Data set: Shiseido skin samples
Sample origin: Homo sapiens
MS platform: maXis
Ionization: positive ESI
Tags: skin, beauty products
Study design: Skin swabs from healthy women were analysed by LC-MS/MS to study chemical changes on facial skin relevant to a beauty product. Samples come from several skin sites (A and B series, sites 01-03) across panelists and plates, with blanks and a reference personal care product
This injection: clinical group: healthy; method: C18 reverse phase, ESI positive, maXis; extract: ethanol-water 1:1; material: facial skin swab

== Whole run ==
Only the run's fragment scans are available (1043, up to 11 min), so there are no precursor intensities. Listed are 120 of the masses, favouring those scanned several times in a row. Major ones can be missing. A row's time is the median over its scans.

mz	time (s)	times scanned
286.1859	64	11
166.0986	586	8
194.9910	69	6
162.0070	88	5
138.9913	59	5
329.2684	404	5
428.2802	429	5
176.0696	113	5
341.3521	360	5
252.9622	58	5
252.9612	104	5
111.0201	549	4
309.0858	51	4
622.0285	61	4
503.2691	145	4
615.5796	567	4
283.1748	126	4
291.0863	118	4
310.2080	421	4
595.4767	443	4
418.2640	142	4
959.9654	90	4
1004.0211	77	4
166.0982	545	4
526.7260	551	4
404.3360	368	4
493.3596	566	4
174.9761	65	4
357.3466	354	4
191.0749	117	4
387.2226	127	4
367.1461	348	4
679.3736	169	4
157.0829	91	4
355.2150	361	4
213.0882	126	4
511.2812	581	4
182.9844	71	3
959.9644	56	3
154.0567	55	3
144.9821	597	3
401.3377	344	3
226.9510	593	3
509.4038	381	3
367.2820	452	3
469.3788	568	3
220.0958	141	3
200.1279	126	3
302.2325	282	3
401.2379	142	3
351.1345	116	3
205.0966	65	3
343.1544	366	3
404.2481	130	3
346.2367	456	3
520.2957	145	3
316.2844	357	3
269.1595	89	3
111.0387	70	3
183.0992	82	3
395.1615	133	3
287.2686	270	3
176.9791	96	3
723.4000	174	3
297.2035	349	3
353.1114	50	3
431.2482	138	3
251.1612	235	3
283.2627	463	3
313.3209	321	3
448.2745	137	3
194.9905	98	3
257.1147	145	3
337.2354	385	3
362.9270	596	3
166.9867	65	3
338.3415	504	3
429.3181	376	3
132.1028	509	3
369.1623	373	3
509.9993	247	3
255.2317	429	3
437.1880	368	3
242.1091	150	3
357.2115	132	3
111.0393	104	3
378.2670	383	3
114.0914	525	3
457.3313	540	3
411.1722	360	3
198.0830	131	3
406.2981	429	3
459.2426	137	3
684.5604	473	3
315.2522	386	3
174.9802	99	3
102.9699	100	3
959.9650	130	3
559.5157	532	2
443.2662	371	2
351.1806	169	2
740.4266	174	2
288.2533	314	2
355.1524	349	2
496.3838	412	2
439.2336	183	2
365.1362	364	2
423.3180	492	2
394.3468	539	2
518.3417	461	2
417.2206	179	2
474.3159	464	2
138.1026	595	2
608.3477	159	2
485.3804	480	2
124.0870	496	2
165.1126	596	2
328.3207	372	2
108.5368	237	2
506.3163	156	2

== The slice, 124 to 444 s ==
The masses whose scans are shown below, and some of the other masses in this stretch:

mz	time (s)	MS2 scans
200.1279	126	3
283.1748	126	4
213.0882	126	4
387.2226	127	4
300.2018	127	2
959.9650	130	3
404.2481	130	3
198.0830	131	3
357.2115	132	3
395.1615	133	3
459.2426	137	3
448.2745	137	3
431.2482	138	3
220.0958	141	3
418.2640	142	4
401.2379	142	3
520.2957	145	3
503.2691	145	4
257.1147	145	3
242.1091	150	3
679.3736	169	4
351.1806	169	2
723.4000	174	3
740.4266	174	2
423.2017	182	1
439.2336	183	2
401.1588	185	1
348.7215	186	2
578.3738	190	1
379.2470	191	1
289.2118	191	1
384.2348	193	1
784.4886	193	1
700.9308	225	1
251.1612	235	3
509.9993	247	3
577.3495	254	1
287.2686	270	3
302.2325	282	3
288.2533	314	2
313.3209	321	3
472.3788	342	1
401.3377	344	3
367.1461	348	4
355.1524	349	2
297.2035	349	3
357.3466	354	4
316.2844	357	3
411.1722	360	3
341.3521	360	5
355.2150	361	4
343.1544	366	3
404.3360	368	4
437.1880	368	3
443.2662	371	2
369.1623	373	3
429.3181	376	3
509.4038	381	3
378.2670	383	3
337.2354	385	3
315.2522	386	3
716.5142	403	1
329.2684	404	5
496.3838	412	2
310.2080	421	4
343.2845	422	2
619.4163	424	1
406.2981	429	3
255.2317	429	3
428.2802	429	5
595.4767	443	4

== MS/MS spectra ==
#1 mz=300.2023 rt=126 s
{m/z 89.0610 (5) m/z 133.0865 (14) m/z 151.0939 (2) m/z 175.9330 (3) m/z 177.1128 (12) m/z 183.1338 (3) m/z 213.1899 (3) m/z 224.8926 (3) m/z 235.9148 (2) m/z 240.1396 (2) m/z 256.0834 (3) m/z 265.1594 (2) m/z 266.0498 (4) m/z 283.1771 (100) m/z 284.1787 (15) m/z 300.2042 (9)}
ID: Best ion formula, uncertain: C12H30NO7+. Another ion of the same compound would help confirm this. (p = 0.86).
Fragment ions:
300.2042 precursor
283.1771 C12H27O7+ (loss of NH3)
133.0865 C6H13O3+
89.0610 C4H9O2+

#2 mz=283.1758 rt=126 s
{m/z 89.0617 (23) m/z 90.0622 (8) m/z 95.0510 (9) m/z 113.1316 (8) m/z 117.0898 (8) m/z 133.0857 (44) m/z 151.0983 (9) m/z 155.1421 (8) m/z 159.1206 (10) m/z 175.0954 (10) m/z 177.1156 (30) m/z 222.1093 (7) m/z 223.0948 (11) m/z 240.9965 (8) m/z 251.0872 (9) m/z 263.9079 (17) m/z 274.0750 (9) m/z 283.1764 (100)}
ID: [M+H]+ of C12H26O7; probably Hexaethylene glycol, OCCOCCOCCOCCOCCOCCO or a near isomer.

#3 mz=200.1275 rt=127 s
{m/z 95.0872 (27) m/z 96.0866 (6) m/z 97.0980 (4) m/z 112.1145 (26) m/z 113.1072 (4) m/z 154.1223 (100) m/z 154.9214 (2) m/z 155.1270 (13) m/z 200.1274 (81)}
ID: C10H18NO3+; most likely C10H17NO3 as [M+H]+. No structure assigned. (p = 0.89). Class: Carboxylic acids and derivatives. A better scan would help confirm this.
Fragment ions:
200.1274 precursor
154.1223 C9H16NO+ (loss of CH2O2)
95.0872 C7H11+ (loss of C3H7NO3)

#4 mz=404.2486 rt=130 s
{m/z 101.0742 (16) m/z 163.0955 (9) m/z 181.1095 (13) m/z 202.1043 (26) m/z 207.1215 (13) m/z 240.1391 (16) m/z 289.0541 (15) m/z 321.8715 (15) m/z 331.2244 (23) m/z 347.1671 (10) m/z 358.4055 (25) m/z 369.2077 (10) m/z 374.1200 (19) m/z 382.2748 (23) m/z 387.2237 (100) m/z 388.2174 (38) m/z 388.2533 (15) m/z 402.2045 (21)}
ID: Neutral losses: NH3 to 387.2237. Formula candidates: C20H38NO5S+, score 0.09.

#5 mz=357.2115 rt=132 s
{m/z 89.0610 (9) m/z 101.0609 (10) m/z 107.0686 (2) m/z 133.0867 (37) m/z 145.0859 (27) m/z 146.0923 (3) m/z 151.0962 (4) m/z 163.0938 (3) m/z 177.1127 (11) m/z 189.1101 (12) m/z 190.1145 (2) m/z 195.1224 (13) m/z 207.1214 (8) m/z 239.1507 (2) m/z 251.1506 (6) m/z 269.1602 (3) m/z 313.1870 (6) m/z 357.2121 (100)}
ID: C15H33O9+; most likely C15H32O9 as [M+H]+. No structure assigned. (p = 0.74).
Fragment ions:
357.2121 precursor
313.1870 C13H29O8+ (loss of C2H4O)
269.1602 C11H25O7+ (loss of C4H8O2)
251.1506 C11H23O6+ (loss of C4H10O3)
239.1507 C10H23O6+ (loss of C5H10O3)
207.1214 C9H19O5+ (loss of C6H14O4)
195.1224 C8H19O5+ (loss of C7H14O4)
189.1101 C9H17O4+
177.1127 C8H17O4+ (loss of C7H16O5)
151.0962 C6H15O4+
145.0859 C7H13O3+
133.0867 C6H13O3+
107.0686 C4H11O3+
101.0609 C5H9O2+
89.0610 C4H9O2+

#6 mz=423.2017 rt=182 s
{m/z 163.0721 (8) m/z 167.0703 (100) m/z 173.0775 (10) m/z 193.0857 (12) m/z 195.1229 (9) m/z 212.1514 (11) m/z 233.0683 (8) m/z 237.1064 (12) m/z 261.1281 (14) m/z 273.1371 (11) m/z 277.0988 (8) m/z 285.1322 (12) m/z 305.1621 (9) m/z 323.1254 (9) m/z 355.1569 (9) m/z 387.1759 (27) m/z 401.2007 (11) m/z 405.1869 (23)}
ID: C22H31O8+; most likely C22H30O8 as [M+H]+. No structure assigned. (p = 0.81).
Chance of each structure for C22H30O8 [M+H]+:
5,5'-Dimethoxysecoisolariciresinol, COc1cc(CC(CO)C(CO)Cc2cc(OC)c(O)c(OC)c2)cc(OC)c1O 0.38
none of these 0.62
Fragment ions:
405.1869 C22H29O7+ (loss of H2O)
355.1569 C21H23O5+
323.1254 C20H19O4+
305.1621 C14H25O7+ (loss of C8H6O)
285.1322 C14H21O6+ (loss of C8H10O2)
261.1281 C19H17O+
233.0683 C9H13O7+ (loss of C13H18O)
195.1229 C8H19O5+
193.0857 C11H13O3+
167.0703 C9H11O3+

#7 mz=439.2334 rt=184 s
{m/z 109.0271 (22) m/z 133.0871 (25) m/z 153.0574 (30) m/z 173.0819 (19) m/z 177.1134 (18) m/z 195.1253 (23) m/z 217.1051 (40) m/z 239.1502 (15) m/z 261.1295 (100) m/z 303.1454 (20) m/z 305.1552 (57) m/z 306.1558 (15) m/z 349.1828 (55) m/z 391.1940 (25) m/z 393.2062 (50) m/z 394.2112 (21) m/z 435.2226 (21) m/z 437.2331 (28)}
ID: Formula candidates: C24H31N4O4+, score 0.10.

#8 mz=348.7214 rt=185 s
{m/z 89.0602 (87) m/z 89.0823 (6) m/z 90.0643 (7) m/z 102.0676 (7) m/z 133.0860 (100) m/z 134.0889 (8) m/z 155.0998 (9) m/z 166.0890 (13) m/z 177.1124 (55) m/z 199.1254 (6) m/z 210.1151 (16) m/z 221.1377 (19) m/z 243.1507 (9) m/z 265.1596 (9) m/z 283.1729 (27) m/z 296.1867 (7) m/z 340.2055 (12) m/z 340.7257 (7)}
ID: Small ions: 89.0602 C4H9O2+. Commonly read as 89.0602 (polyethylene glycol unit), though other structures fit.

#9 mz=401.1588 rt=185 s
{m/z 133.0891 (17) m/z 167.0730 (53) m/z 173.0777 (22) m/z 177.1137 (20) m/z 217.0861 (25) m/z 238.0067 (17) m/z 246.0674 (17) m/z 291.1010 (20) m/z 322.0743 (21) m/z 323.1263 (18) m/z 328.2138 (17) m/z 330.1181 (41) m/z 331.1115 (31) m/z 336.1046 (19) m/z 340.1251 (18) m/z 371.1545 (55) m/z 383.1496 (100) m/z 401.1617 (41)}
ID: Best ion formula, uncertain: C22H25O7+. A better scan would help confirm this. Some main peaks are unassigned, so the spectrum may be mixed.

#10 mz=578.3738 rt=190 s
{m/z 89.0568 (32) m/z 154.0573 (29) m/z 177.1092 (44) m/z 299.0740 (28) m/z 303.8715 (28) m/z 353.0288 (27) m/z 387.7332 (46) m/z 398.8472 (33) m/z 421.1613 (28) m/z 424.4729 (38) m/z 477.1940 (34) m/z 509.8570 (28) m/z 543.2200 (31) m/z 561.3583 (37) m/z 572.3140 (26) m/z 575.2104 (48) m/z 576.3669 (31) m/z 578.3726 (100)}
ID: Best ion formula, uncertain: C25H56NO13+. A better scan would help confirm this. Some main peaks are unassigned, so the spectrum may be mixed.

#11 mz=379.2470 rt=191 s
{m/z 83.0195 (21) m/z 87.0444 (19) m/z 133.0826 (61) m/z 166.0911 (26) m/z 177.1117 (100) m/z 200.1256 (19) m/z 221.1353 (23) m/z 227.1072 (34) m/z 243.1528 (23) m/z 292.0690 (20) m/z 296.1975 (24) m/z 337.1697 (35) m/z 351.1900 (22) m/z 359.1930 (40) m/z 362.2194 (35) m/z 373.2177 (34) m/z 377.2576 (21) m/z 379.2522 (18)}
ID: Neutral losses: NH3 to 362.2194. Small ions: 87.0444 C4H7O2+.

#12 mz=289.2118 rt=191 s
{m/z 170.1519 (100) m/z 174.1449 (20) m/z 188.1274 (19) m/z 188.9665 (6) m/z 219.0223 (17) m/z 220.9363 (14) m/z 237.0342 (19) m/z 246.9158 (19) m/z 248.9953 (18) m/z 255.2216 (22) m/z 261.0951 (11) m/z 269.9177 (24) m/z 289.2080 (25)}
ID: Composition C14H29N2O4+; not identified further. A better scan would help confirm this. Some main peaks are unassigned, so the spectrum may be mixed.

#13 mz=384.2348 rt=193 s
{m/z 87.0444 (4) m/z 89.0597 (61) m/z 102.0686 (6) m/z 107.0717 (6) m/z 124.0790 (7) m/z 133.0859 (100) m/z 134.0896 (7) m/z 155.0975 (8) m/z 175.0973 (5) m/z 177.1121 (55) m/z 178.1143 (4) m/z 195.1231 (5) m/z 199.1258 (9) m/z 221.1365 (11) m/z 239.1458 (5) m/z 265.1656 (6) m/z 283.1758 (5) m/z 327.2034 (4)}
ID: C18H35NNaO6+; most likely C18H35NO6 as [M+Na]+. No structure assigned. Another ion of the same compound would help confirm this. (p = 0.76).
Fragment ions:
265.1656 C12H25O6+ (loss of C6H10NNa)
221.1365 C10H21O5+ (loss of C8H14NNaO)
195.1231 C8H19O5+ (loss of C10H16NNaO)
177.1121 C8H17O4+
175.0973 C8H15O4+
133.0859 C6H13O3+
107.0717 C4H11O3+
89.0597 C4H9O2+
87.0444 C4H7O2+

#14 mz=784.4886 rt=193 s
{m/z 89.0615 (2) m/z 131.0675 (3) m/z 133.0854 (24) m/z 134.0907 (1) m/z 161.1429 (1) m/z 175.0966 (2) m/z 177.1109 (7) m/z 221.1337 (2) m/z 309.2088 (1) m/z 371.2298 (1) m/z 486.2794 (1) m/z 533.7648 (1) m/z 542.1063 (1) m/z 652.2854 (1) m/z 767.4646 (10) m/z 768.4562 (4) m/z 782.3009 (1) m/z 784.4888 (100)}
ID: [M+NH4]+ of C34H70O18: HO-PEG17-OH, OCCOCCOCCOCCOCCOCCOCCOCCOCCOCCOCCOCCOCCOCCOCCOCCOCCO. (p = 0.96). Class: Organooxygen compounds.
Chance of each structure for C34H70O18 [M+NH4]+:
HO-PEG17-OH, OCCOCCOCCOCCOCCOCCOCCOCCOCCOCCOCCOCCOCCOCCOCCOCCOCCO 0.96
none of these 0.04
Fragment ions:
784.4888 precursor
768.4562 C33H70NO18+ (loss of CH4)
767.4646 C34H71O18+ (loss of NH3)
371.2298 C16H35O9+ (*OCCOCCOCCOCCOCCOCCOCCOCCO)
221.1337 C17H17+
177.1109 C8H17O4+ (*CCOCCOCCOCCO)
175.0966 C8H15O4+
133.0854 C6H13O3+ (*CCOCCOCCO)
89.0615 C4H9O2+ (*CCOCCO)

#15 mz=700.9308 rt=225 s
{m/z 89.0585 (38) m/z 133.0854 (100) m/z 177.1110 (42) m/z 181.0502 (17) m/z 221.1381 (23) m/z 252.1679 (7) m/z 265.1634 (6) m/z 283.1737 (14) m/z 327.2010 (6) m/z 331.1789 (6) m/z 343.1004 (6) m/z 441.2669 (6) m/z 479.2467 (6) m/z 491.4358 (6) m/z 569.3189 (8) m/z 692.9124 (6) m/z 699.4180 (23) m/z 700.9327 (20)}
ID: Small ions: 89.0585 C4H9O2+. Commonly read as 89.0585 (polyethylene glycol unit), though other structures fit.

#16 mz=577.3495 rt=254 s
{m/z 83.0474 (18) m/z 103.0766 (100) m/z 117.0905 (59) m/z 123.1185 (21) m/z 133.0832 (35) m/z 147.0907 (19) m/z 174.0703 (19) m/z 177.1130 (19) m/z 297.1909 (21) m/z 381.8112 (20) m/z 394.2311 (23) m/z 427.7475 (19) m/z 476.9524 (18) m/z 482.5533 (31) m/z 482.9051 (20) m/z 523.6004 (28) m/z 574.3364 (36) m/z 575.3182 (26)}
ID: Small ions: 123.1185 C9H15+.

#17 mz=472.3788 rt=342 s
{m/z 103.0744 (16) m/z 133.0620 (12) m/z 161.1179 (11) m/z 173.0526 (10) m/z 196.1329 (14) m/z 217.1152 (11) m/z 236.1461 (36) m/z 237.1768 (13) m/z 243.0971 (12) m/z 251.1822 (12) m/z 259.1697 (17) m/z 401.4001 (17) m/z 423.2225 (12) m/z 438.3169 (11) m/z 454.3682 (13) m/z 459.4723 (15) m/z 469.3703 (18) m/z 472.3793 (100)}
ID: Best ion formula, uncertain: C30H50NO3+.

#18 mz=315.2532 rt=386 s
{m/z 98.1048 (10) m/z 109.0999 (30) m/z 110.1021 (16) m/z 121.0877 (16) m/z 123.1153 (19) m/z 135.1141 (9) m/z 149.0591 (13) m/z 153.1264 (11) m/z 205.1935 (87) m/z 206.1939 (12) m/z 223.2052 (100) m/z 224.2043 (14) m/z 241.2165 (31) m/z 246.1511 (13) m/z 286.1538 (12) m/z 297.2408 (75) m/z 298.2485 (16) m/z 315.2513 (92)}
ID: C18H35O4+; most likely C18H34O4 as [M+H]+. No structure assigned. (p = 0.90). Class: Glycerolipids.
Fragment ions:
315.2513 precursor
297.2408 C18H33O3+ (loss of H2O)
241.2165 C15H29O2+ (loss of C3H6O2)
223.2052 C15H27O+ (loss of C3H8O3)
205.1935 C15H25+
153.1264 C10H17O+ (loss of C8H18O3)
123.1153 C9H15+ (loss of C9H20O4)
121.0877 C5H13O3+ (loss of C13H22O)
109.0999 C8H13+

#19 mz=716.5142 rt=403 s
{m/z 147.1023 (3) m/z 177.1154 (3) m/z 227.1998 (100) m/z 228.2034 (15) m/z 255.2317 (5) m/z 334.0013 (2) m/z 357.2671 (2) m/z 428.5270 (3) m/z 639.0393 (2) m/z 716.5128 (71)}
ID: C35H74NO13+; most likely C35H70O13 as [M+NH4]+. No structure assigned. (p = 0.93). Class: Fatty Acyls.
Chance of each structure for C35H70O13 [M+NH4]+:
CCCCCCCCCCCC(=O)OCCOCCOCCOCCOCCOCCOCCOCCOCCOCCOCCOC 0.48
none of these 0.52
Fragment ions:
716.5128 precursor
255.2317 C16H31O2+
227.1998 C14H27O2+

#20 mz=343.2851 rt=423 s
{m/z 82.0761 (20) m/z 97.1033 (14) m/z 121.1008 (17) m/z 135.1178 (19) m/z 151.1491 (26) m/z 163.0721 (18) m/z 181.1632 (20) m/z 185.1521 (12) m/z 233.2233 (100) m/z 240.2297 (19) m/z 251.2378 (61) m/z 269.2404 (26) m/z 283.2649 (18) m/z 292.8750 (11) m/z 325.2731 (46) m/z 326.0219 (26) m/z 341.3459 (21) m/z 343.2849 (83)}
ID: Best ion formula, uncertain: C20H39O4+.

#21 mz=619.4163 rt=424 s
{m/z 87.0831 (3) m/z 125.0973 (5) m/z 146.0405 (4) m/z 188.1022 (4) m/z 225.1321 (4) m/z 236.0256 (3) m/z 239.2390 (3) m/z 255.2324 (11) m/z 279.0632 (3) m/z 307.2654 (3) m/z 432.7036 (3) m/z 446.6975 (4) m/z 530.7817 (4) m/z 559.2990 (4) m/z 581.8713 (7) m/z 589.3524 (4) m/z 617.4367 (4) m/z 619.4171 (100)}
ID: Best ion formula, uncertain: C31H64KO9+. Another ion of the same compound would help confirm this.

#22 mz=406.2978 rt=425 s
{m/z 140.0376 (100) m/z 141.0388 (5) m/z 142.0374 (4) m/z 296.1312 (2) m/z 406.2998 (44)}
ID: C21H44NO4S+; most likely C21H43NO4S as [M+H]+. No structure assigned. (p = 0.75). Class: Fatty Acyls.
Chance of each structure for C21H43NO4S [M+H]+:
2-[methyl(octadecanoyl)amino]ethanesulfonic acid, CCCCCCCCCCCCCCCCCC(=O)N(C)CCS(=O)(=O)O 0.50
none of these 0.50
Fragment ions:
406.2998 precursor
140.0376 C3H10NO3S+

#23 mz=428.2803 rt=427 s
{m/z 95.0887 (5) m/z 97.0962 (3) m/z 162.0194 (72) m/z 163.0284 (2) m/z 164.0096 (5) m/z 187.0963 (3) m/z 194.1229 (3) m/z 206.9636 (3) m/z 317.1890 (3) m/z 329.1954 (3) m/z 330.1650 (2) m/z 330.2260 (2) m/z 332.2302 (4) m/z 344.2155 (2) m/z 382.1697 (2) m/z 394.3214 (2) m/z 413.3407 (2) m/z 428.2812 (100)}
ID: Comes out with scan 22, and together they fit one molecule, C21H43NO4S, as [M+H]+ there and [M+Na]+ here. That would make the ion C21H43NNaO4S+.

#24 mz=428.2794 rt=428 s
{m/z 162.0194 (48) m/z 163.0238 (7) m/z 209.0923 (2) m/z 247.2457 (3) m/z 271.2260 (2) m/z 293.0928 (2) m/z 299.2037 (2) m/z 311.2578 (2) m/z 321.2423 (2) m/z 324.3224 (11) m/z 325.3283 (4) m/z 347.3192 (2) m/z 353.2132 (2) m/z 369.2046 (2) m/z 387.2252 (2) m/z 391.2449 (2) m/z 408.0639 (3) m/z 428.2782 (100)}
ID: Comes out with scan 22, and together they fit one molecule, C21H43NO4S, as [M+H]+ there and [M+Na]+ here. So this ion is probably C21H43NNaO4S+.
Chance of each structure for C21H43NO4S [M+Na]+:
2-[methyl(octadecanoyl)amino]ethanesulfonic acid, CCCCCCCCCCCCCCCCCC(=O)N(C)CCS(=O)(=O)O 0.51
none of these 0.49

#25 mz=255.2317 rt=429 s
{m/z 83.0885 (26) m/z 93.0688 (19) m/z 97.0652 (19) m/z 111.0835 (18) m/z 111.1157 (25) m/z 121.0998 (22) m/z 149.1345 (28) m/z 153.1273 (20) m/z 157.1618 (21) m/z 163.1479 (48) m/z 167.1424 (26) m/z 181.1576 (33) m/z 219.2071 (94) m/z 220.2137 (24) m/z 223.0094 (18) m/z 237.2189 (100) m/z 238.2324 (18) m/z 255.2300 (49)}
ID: Small ions: 111.1157 C8H15+.

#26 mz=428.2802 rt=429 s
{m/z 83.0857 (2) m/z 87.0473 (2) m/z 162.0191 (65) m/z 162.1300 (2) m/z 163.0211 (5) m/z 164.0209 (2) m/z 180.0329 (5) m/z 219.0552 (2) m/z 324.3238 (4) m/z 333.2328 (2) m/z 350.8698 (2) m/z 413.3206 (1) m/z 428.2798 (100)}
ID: Elutes with scan 22, and the two masses fit one molecule, C21H43NO4S, as [M+H]+ there and [M+Na]+ here. The ion is then C21H43NNaO4S+.

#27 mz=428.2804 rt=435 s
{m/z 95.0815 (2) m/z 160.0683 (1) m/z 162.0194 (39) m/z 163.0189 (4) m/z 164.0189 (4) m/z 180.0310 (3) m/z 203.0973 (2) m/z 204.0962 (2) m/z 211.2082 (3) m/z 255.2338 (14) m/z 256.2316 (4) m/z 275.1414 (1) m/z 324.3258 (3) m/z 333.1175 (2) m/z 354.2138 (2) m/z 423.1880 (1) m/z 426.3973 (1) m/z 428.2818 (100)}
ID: Comes out with scan 22, and together they fit one molecule, C21H43NO4S, as [M+H]+ there and [M+Na]+ here. The ion is then C21H43NNaO4S+.
Fragment ions:
428.2818 precursor
324.3258 C21H42NO+ (loss of HNaO3S)
255.2338 C16H31O2+ (loss of C5H12NNaO2S)
211.2082 C14H27O+

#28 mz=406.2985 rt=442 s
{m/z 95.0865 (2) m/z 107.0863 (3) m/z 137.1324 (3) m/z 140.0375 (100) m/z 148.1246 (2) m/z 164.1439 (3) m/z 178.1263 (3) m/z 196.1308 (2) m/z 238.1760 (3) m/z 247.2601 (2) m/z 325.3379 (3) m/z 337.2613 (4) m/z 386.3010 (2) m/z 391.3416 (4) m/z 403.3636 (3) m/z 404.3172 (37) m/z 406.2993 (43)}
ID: Best ion formula, uncertain: C21H44NO4S+. (p = 0.59). Class: Fatty Acyls.
Chance of each structure for C21H43NO4S [M+H]+:
2-[methyl(octadecanoyl)amino]ethanesulfonic acid, CCCCCCCCCCCCCCCCCC(=O)N(C)CCS(=O)(=O)O 0.38
2-[methyl(16-methylheptadecanoyl)amino]ethanesulfonic acid, CC(C)CCCCCCCCCCCCCCC(=O)N(C)CCS(=O)(=O)O 0.05
3-(octadecanoylamino)propane-1-sulfonic acid, CCCCCCCCCCCCCCCCCC(=O)NCCCS(=O)(=O)O 0.04
none of these 0.53
Fragment ions:
406.2993 precursor
140.0375 C3H10NO3S+

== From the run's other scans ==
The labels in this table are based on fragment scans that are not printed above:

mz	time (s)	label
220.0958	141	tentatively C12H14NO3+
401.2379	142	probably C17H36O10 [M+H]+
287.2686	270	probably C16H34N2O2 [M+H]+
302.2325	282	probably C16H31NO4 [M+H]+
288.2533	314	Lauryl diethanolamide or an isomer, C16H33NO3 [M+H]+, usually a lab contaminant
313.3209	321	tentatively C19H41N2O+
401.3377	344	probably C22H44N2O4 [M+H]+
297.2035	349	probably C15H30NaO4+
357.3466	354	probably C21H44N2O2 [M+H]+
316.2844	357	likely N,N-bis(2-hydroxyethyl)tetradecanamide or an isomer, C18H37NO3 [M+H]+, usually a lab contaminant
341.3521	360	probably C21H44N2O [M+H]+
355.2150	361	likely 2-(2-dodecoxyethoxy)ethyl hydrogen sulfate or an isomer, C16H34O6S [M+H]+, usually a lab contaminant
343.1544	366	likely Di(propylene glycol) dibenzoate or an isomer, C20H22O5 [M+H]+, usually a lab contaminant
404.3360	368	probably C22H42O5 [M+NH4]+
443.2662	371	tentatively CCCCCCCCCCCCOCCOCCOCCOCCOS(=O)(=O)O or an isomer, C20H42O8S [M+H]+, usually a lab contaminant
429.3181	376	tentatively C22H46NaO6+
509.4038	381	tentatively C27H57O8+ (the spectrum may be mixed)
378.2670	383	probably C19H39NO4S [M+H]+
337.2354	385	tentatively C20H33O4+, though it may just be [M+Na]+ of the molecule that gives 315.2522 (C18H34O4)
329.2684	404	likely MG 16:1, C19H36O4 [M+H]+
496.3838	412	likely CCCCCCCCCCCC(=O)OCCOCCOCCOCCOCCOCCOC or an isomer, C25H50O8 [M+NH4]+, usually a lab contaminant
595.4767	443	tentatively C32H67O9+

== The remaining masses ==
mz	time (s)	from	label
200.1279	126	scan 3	probably C10H17NO3 [M+H]+
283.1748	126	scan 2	likely Hexaethylene glycol or an isomer, C12H26O7 [M+H]+, usually a lab contaminant
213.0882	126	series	likely a PEG-type polymer or detergent, one of a series with steps of C2H4O
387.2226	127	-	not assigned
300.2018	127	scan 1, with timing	probably [M+NH4]+ of the molecule that gives 283.1748 (likely Hexaethylene glycol or an isomer), usually a lab contaminant
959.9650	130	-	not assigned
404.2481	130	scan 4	not assigned
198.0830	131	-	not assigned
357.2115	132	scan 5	probably C15H32O9 [M+H]+
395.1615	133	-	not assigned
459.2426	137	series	likely a PEG-type polymer or detergent, one of a series with steps of C2H4O
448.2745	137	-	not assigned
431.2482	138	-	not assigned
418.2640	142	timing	probably [M+NH4]+ of the molecule that gives 401.2379 (C17H36O10)
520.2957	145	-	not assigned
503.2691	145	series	likely a PEG-type polymer or detergent, one of a series with steps of C2H4O
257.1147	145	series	likely a PEG-type polymer or detergent, one of a series with steps of C2H4O
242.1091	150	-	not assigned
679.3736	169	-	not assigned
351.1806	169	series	likely a PEG-type polymer or detergent, one of a series with steps of C2H4O
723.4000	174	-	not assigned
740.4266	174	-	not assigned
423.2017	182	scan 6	probably C22H30O8 [M+H]+
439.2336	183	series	likely a PEG-type polymer or detergent, one of a series with steps of C2H4O
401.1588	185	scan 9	tentatively C22H25O7+ (the spectrum may be mixed)
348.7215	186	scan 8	not assigned
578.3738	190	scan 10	tentatively C25H56NO13+ (the spectrum may be mixed)
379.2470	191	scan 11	not assigned
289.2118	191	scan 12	probably C14H29N2O4+ (the spectrum may be mixed)
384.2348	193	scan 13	probably C18H35NO6 [M+Na]+
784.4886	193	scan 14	HO-PEG17-OH, C34H70O18 [M+NH4]+, usually a lab contaminant
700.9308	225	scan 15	not assigned
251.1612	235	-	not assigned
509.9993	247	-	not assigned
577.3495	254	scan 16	not assigned
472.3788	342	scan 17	tentatively C30H50NO3+
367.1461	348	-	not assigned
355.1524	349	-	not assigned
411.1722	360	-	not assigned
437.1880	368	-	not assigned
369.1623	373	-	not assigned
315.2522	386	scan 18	probably C18H34O4 [M+H]+
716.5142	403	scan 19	probably C35H70O13 [M+NH4]+
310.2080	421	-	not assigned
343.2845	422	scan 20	tentatively C20H39O4+
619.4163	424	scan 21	tentatively C31H64KO9+
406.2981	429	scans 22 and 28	probably C21H43NO4S [M+H]+
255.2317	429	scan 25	not assigned
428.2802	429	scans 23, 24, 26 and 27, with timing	probably [M+Na]+ of the molecule that gives 406.2981 (C21H43NO4S)

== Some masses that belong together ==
- At 126 s, 2 masses probably come from one molecule, likely Hexaethylene glycol or an isomer (C12H26O7), usually a lab contaminant: 283.1748 [M+H]+ and 300.2018 [M+NH4]+.
- At 142 s, 2 masses probably come from one molecule, C17H36O10: 401.2379 [M+H]+ and 418.2640 [M+NH4]+.
- At 429 s, 2 masses probably come from one molecule, C21H43NO4S: 406.2981 [M+H]+ and 428.2802 [M+Na]+.